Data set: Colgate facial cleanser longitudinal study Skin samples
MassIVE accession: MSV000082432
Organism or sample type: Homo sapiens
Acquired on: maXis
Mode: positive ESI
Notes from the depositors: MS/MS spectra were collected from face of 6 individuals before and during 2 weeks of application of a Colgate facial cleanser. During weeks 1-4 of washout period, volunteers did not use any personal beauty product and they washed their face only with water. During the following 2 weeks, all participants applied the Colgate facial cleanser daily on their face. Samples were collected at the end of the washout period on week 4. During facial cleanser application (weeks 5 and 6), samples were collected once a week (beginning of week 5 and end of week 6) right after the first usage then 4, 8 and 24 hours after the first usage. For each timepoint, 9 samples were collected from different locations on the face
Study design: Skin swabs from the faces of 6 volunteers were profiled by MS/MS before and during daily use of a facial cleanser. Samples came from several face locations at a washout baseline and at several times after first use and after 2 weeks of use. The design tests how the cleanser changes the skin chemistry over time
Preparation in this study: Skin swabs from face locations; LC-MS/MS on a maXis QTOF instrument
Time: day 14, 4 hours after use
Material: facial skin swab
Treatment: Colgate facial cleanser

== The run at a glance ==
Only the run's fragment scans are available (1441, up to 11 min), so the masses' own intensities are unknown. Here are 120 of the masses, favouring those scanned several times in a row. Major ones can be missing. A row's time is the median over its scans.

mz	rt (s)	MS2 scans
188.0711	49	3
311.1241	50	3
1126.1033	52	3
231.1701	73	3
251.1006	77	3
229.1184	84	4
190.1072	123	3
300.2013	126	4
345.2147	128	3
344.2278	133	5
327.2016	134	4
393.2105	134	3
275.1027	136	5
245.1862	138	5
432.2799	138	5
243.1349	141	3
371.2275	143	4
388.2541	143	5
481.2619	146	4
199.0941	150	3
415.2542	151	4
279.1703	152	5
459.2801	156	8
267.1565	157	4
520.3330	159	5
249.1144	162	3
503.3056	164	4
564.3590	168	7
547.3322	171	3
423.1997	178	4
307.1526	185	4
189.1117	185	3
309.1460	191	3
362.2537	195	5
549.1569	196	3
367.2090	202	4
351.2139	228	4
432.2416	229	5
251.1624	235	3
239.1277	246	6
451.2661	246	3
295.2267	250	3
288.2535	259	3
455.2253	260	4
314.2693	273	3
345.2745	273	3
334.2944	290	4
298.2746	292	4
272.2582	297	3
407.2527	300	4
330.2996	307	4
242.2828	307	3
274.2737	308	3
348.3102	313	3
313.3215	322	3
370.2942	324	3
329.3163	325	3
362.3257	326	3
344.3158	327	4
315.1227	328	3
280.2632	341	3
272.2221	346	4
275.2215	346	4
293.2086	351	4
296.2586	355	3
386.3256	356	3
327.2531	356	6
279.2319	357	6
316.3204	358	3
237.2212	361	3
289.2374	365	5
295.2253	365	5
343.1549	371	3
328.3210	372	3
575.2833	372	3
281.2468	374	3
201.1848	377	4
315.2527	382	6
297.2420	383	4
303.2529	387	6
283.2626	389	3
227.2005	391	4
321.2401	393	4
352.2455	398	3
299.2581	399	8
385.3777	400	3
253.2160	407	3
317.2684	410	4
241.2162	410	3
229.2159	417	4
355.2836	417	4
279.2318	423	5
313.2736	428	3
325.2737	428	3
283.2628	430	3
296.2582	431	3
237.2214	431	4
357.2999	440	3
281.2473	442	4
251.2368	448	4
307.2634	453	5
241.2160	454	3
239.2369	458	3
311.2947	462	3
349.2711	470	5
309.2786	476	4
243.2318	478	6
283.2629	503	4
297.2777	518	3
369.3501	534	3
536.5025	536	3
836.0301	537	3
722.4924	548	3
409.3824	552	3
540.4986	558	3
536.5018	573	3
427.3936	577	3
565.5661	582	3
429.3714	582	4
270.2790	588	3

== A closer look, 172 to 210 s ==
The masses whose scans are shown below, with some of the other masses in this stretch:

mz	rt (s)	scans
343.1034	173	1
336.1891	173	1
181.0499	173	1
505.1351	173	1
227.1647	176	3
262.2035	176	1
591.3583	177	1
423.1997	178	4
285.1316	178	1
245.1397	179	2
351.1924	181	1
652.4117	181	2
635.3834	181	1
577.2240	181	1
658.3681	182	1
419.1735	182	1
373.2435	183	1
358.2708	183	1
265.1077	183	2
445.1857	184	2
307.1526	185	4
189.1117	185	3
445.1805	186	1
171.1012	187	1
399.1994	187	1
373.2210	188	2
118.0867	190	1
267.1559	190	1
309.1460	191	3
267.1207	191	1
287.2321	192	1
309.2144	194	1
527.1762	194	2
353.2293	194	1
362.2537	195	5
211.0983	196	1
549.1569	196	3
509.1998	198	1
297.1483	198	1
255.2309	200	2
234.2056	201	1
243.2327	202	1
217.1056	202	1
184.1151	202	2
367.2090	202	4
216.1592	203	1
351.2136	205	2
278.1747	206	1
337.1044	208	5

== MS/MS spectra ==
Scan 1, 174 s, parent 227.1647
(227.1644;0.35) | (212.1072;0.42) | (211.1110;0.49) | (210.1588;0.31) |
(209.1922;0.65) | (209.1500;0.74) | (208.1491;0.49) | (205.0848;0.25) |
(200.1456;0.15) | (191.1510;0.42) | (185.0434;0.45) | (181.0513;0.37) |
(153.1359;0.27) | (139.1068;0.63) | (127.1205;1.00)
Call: Composition C13H23O3+; not identified further. This scan alone may not settle the call. Much of the strong signal is not assigned to this ion.

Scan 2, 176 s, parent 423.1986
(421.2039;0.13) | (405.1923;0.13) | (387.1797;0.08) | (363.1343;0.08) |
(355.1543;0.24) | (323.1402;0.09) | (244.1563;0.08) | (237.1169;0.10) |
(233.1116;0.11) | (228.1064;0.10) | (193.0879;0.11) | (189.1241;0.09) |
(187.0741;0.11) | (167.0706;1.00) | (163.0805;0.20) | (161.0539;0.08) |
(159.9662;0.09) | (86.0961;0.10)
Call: Likely formula C22H30O8 ([M+H]+, ion C22H31O8+). This scan alone may not settle the call. (p = 0.78).
Possible structures for C22H30O8 [M+H]+ (probability): 27% 5,5'-Dimethoxysecoisolariciresinol, COc1cc(CC(CO)C(CO)Cc2cc(OC)c(O)c(OC)c2)cc(OC)c1O | 4% 1,4-bis(3,4,5-trimethoxyphenyl)butane-1,4-diol, COc1cc(C(O)CCC(O)c2cc(OC)c(OC)c(OC)c2)cc(OC)c1OC | 69% none of these
Fragment ions: 167.0706: C9H11O3+ | 187.0741: C12H11O2+ | 355.1543: C21H23O5+ | 387.1797: C22H27O6+ (2 H2O lost) | 405.1923: C22H29O7+ (H2O lost)

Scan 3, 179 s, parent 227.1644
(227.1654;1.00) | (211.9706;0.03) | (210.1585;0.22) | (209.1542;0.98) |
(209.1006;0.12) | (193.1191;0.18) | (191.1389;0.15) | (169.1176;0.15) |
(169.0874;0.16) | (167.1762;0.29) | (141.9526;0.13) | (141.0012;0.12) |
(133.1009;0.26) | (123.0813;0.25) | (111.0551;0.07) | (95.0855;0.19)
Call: Likely formula C13H22O3 ([M+H]+, ion C13H23O3+). (p = 0.72).
Possible structures for C13H22O3 [M+H]+ (probability): 14% CC(C)C1C(=O)C(C)C2(C)OC1CC2CO | 86% none of these
Fragment ions: 95.0855: C7H11+ (C6H12O3 lost) | 123.0813: C8H11O+ (C5H12O2 lost) | 133.1009: C10H13+ | 209.1542: C13H21O2+ (H2O lost) | 227.1654: precursor

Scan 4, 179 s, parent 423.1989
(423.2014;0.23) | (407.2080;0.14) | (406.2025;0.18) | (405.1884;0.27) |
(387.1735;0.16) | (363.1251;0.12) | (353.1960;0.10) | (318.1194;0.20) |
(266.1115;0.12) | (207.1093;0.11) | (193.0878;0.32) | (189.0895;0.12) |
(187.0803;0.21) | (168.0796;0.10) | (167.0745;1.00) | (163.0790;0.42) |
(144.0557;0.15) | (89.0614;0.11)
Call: Tentative composition C22H31O8+. This scan alone may not settle the call.

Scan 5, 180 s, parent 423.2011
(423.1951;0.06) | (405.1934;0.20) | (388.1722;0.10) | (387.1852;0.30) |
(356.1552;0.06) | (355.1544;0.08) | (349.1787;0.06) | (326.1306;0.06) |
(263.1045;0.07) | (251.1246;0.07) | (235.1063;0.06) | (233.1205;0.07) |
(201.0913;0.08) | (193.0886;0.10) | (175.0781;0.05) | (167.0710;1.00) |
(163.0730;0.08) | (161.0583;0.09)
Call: Likely formula C22H30O8 ([M+H]+, ion C22H31O8+). (p = 0.82).
Possible structures for C22H30O8 [M+H]+ (probability): 38% 5,5'-Dimethoxysecoisolariciresinol, COc1cc(CC(CO)C(CO)Cc2cc(OC)c(O)c(OC)c2)cc(OC)c1O | 62% none of these
Fragment ions: 161.0583: C10H9O2+ | 167.0710: C9H11O3+ | 201.0913: C13H13O2+ | 355.1544: C21H23O5+ | 405.1934: C22H29O7+ (H2O lost)

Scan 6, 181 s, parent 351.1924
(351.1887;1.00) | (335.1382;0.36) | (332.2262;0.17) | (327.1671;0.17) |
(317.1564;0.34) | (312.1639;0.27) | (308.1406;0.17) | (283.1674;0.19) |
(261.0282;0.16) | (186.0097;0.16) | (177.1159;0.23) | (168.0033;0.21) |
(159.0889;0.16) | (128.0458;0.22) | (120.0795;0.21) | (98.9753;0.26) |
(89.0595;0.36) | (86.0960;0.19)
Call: Small ions: 89.0595 C4H9O2+, 86.0960 C5H12N+. Often a marker: 89.0595 (polyethylene glycol unit), 86.0960 (leucine or isoleucine immonium); isomers are possible. Formula: undetermined. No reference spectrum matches.

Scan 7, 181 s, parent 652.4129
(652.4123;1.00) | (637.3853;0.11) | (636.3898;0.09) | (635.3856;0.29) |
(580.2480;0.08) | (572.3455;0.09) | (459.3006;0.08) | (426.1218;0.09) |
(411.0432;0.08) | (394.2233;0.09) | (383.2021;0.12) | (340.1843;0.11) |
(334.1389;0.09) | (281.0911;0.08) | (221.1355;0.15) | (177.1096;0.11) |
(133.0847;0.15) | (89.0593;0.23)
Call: Composition C28H62NO15+; not identified further. This scan alone may not settle the call.

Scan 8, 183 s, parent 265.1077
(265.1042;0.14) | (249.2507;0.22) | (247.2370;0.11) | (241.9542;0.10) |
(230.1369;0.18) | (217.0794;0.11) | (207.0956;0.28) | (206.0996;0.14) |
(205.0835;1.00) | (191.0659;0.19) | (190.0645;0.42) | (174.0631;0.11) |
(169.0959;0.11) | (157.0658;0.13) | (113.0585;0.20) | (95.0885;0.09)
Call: Composition C14H17O5+; not identified further. This scan alone may not settle the call. Much of the strong signal is not assigned to this ion.

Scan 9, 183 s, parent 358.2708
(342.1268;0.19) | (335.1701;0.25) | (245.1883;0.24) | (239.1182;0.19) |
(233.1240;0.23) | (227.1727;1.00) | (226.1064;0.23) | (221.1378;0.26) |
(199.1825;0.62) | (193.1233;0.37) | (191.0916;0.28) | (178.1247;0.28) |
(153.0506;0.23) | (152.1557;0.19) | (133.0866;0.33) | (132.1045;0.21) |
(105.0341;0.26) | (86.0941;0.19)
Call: Tentative composition C18H36N3O4+. This scan alone may not settle the call. Much of the strong signal is not assigned to this ion.

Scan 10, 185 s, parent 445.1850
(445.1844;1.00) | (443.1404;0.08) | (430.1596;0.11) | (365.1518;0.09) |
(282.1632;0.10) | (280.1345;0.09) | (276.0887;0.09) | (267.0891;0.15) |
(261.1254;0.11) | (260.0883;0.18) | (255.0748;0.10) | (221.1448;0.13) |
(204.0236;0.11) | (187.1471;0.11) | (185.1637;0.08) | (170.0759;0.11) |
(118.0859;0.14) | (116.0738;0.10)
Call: Tentative composition C22H30NaO8+. This scan alone may not settle the call.

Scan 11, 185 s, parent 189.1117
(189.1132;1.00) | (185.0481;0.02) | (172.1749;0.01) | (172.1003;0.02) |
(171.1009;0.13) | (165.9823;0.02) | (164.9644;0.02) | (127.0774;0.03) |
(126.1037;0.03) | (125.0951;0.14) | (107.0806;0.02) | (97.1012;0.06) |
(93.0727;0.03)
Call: [M+H]+ of C9H16O4; best candidate, uncertain: Azelaic acid, O=C(O)CCCCCCCC(=O)O. (p = 0.65).
Possible structures for C9H16O4 [M+H]+ (probability): 65% Azelaic acid, O=C(O)CCCCCCCC(=O)O | 35% none of these
Fragment ions: 97.1012: C7H13+ (C2H4O4 lost) | 125.0951: C8H13O+ (CH2O2 + H2O lost) | 171.1009: C9H15O3+ (H2O lost) | 189.1132: precursor

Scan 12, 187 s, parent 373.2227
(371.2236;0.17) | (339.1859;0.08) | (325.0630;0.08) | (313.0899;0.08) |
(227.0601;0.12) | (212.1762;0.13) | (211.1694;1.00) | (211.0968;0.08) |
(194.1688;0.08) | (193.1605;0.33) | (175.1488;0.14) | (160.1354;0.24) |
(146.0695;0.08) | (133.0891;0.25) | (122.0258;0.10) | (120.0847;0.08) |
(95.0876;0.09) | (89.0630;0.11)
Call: Likely formula C19H32O7 ([M+H]+, ion C19H33O7+). (p = 0.84).
Fragment ions: 175.1488: C13H19+ (C6H14O7 lost) | 211.0968: C11H15O4+ (C8H18O3 lost) | 211.1694: C13H23O2+ (C6H10O5 lost)

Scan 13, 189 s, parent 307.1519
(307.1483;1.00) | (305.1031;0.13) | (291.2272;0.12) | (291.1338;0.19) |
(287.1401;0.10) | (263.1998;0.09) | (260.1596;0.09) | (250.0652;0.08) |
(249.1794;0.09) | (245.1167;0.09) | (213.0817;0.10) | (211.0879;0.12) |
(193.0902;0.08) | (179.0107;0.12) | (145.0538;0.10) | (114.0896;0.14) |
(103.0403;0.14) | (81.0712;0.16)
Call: Tentative composition C15H24NaO5+. This scan alone may not settle the call.

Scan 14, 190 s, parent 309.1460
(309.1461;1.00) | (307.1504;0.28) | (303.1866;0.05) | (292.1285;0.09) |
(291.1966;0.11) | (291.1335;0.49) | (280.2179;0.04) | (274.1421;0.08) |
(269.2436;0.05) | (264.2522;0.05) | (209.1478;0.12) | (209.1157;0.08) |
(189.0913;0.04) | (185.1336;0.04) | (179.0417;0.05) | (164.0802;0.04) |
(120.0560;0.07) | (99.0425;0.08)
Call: Tentative composition C15H21N2O5+. This scan alone may not settle the call.

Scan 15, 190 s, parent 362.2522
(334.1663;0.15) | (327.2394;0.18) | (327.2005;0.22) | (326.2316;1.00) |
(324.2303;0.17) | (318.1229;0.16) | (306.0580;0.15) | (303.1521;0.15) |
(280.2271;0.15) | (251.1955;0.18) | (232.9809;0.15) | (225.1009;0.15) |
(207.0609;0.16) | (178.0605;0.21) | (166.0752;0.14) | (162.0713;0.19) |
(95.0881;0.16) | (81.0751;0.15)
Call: Tentative composition C18H36NO6+. This scan alone may not settle the call. Much of the strong signal is not assigned to this ion.

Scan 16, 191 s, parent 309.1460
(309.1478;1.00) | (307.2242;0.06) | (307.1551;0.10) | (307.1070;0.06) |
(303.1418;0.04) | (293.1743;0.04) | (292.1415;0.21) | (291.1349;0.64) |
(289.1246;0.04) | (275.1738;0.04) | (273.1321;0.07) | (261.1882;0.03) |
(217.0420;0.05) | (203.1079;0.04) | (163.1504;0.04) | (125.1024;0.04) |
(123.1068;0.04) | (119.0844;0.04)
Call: Neutral losses: H2O to 291.1349. Formula candidates: C13H26O6P+ 0.70. The first would be C13H25O6P as [M+H]+. Under C13H26O6P+: fragment formulas: 291.1349 C13H24O5P+, 203.1079 C13H15O2+, 119.0844 C9H11+. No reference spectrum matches.

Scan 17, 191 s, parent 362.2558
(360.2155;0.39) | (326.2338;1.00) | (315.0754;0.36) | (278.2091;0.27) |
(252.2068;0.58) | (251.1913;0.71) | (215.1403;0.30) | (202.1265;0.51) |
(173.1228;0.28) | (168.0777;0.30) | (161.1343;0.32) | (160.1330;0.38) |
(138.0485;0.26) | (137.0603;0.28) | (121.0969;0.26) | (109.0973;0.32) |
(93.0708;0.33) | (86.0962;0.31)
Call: Tentative composition C18H36NO6+. This scan alone may not settle the call. Much of the strong signal is not assigned to this ion.

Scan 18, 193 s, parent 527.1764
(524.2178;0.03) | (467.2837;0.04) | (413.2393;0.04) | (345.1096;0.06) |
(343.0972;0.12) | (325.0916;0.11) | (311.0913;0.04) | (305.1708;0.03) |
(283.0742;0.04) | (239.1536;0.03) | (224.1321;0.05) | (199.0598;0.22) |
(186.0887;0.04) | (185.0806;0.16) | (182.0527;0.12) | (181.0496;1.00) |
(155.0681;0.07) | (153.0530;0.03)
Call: [M+H]+ of C24H30O13; a weak lead is COc1cc(C(=O)OCC2OC(Oc3cc(OC)c(OC)c(OC)c3)C(O)C(O)C2O)cc(OC)c1O or something close to it. (p = 0.52). Likely class: Tannins.
Possible structures for C24H30O13 [M+H]+ (probability): 12% COc1cc(C(=O)OCC2OC(Oc3cc(OC)c(OC)c(OC)c3)C(O)C(O)C2O)cc(OC)c1O | 4% COc1cc(OC)c(OC2OC(COC(=O)c3cc(OC)c(O)c(OC)c3)C(O)C(O)C2O)c(OC)c1 (in silico) | 84% none of these
Fragment ions: 181.0496: C9H9O4+ | 185.0806: C9H13O4+ | 199.0598: C9H11O5+ | 325.0916: C15H17O8+ | 345.1096: C22H17O4+

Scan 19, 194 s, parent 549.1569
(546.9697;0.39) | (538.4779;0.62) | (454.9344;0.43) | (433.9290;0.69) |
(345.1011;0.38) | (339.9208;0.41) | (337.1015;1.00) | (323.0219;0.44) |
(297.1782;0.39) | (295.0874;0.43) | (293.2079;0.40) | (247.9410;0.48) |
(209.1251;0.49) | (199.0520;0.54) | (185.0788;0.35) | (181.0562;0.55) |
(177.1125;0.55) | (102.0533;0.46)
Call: Comes out with scan 18, and the two masses fit one molecule, C24H30O13, as [M+H]+ there and [M+Na]+ here. So this ion is probably C24H30NaO13+.

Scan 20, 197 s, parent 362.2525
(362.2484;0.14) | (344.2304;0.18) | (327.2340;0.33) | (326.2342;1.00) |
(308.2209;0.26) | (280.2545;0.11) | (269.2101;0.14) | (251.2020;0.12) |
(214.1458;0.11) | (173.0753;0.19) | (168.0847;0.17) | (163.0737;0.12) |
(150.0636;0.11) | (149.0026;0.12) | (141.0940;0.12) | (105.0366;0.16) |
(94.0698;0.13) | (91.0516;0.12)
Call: Tentative composition C18H36NO6+. This scan alone may not settle the call. Much of the strong signal is not assigned to this ion.

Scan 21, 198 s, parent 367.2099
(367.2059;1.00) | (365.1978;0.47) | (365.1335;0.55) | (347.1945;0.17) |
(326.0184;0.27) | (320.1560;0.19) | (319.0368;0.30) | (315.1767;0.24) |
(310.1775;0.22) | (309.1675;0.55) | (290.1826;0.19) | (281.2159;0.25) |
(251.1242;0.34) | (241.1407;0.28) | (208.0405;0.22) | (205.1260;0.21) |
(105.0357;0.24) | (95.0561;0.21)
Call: Tentative composition C18H32NaO6+. This scan alone may not settle the call. Much of the strong signal is not assigned to this ion.

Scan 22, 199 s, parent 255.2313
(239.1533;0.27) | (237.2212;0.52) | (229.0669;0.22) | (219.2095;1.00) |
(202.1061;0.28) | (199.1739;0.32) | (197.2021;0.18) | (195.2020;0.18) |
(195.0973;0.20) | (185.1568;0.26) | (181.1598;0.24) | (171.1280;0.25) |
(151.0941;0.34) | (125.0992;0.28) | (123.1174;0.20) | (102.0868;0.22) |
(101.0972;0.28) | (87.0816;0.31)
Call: Likely formula C16H30O2 ([M+H]+, ion C16H31O2+).

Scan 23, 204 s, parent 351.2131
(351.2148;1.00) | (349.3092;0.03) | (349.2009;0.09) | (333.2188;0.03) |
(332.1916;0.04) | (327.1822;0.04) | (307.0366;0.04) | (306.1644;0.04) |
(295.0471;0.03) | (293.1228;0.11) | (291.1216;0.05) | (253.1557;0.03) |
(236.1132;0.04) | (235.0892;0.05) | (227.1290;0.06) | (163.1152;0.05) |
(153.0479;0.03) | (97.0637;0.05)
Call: Tentative composition C20H31O5+. This scan alone may not settle the call.

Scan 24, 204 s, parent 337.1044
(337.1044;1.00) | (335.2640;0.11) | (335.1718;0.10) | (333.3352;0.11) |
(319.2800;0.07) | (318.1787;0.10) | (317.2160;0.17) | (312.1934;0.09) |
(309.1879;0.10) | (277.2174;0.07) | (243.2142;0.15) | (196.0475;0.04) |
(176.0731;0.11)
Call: Tentative composition C18H18NaO5+. This ion alone may not settle the call.

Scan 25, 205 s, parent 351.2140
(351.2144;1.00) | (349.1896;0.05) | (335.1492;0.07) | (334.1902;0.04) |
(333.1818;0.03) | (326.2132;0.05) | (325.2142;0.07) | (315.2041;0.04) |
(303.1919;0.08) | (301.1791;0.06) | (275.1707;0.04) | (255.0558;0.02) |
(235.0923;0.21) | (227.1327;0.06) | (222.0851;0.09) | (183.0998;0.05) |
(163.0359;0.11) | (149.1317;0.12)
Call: Tentative composition C20H31O5+. This scan alone may not settle the call.

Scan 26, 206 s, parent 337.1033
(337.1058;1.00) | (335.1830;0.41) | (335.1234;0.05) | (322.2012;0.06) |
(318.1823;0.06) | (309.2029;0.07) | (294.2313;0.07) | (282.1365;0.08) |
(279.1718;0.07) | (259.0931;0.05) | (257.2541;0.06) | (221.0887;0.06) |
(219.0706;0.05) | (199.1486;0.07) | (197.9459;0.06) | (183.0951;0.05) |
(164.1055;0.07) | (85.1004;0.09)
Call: Tentative composition C18H18NaO5+. This ion alone may not settle the call.

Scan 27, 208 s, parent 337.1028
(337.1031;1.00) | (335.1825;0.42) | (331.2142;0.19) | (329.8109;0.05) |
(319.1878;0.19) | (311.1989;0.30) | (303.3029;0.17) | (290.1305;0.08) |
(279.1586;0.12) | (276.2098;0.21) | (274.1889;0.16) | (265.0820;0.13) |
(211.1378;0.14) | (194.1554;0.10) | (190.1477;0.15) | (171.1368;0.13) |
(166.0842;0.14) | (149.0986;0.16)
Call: Composition C18H18NaO5+; not identified further. This ion alone may not settle the call. Much of the strong signal is not assigned to this ion.

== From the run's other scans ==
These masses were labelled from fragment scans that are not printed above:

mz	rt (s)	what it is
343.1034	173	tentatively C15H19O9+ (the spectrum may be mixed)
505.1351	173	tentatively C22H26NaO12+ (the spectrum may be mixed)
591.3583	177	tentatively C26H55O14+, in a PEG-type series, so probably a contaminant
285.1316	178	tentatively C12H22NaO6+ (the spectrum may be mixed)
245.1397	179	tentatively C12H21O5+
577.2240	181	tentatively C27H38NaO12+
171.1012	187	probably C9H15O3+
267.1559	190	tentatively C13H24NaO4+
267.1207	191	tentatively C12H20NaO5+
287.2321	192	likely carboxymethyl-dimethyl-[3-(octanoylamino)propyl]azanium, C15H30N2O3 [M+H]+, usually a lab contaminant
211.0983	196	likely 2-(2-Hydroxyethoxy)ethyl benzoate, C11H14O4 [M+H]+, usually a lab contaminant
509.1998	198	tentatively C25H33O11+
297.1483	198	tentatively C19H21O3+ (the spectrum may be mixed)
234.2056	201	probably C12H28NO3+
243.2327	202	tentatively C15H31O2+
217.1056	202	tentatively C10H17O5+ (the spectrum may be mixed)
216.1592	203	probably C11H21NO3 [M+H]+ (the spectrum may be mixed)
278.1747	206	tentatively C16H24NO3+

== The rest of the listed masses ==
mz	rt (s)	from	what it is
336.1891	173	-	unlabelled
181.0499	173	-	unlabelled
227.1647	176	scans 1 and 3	probably C13H22O3 [M+H]+
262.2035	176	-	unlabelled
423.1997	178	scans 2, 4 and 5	probably C22H30O8 [M+H]+
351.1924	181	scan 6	unlabelled
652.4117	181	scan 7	probably C28H62NO15+
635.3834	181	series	probably a PEG-type polymer or detergent, in a series with steps of C2H4O
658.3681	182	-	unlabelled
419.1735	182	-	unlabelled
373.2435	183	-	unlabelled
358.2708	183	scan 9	tentatively C18H36N3O4+ (the spectrum may be mixed)
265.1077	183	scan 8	probably C14H17O5+ (the spectrum may be mixed)
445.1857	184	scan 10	tentatively C22H30NaO8+
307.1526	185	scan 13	tentatively C15H24NaO5+
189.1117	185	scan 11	tentatively Azelaic acid, C9H16O4 [M+H]+
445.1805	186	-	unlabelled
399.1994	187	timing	probably [2M+Na]+ of the molecule that gives 189.1117 (tentatively Azelaic acid)
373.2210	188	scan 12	probably C19H32O7 [M+H]+
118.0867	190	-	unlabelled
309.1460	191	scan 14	tentatively C15H21N2O5+
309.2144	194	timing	probably [M+Na]+ of the molecule that gives 287.2321 (C15H30N2O3), usually a lab contaminant
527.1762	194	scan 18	tentatively COc1cc(C(=O)OCC2OC(Oc3cc(OC)c(OC)c(OC)c3)C(O)C(O)C2O)cc(OC)c1O or an isomer, C24H30O13 [M+H]+
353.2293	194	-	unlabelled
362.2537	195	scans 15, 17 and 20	tentatively C18H36NO6+ (the spectrum may be mixed)
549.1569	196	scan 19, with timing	probably [M+Na]+ of the molecule that gives 527.1762 (C24H30O13)
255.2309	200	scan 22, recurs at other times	probably C16H30O2 [M+H]+ (perhaps background, or a peak's tail)
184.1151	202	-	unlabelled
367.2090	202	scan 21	tentatively C18H32NaO6+ (the spectrum may be mixed)
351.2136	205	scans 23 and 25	tentatively C20H31O5+
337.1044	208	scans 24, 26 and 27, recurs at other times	tentatively C18H18NaO5+ (perhaps background, or a peak's tail)

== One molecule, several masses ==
- At 185 s, 2 masses probably come from one molecule, tentatively Azelaic acid (C9H16O4): 189.1117 [M+H]+ and 399.1994 [2M+Na]+.
- At 192 s, 2 masses probably come from one molecule, likely carboxymethyl-dimethyl-[3-(octanoylamino)propyl]azanium (C15H30N2O3), usually a lab contaminant: 287.2321 [M+H]+ and 309.2144 [M+Na]+.
- At 194 s, 2 masses probably come from one molecule, tentatively COc1cc(C(=O)OCC2OC(Oc3cc(OC)c(OC)c(OC)c3)C(O)C(O)C2O)cc(OC)c1O or an isomer (C24H30O13): 527.1762 [M+H]+ and 549.1569 [M+Na]+.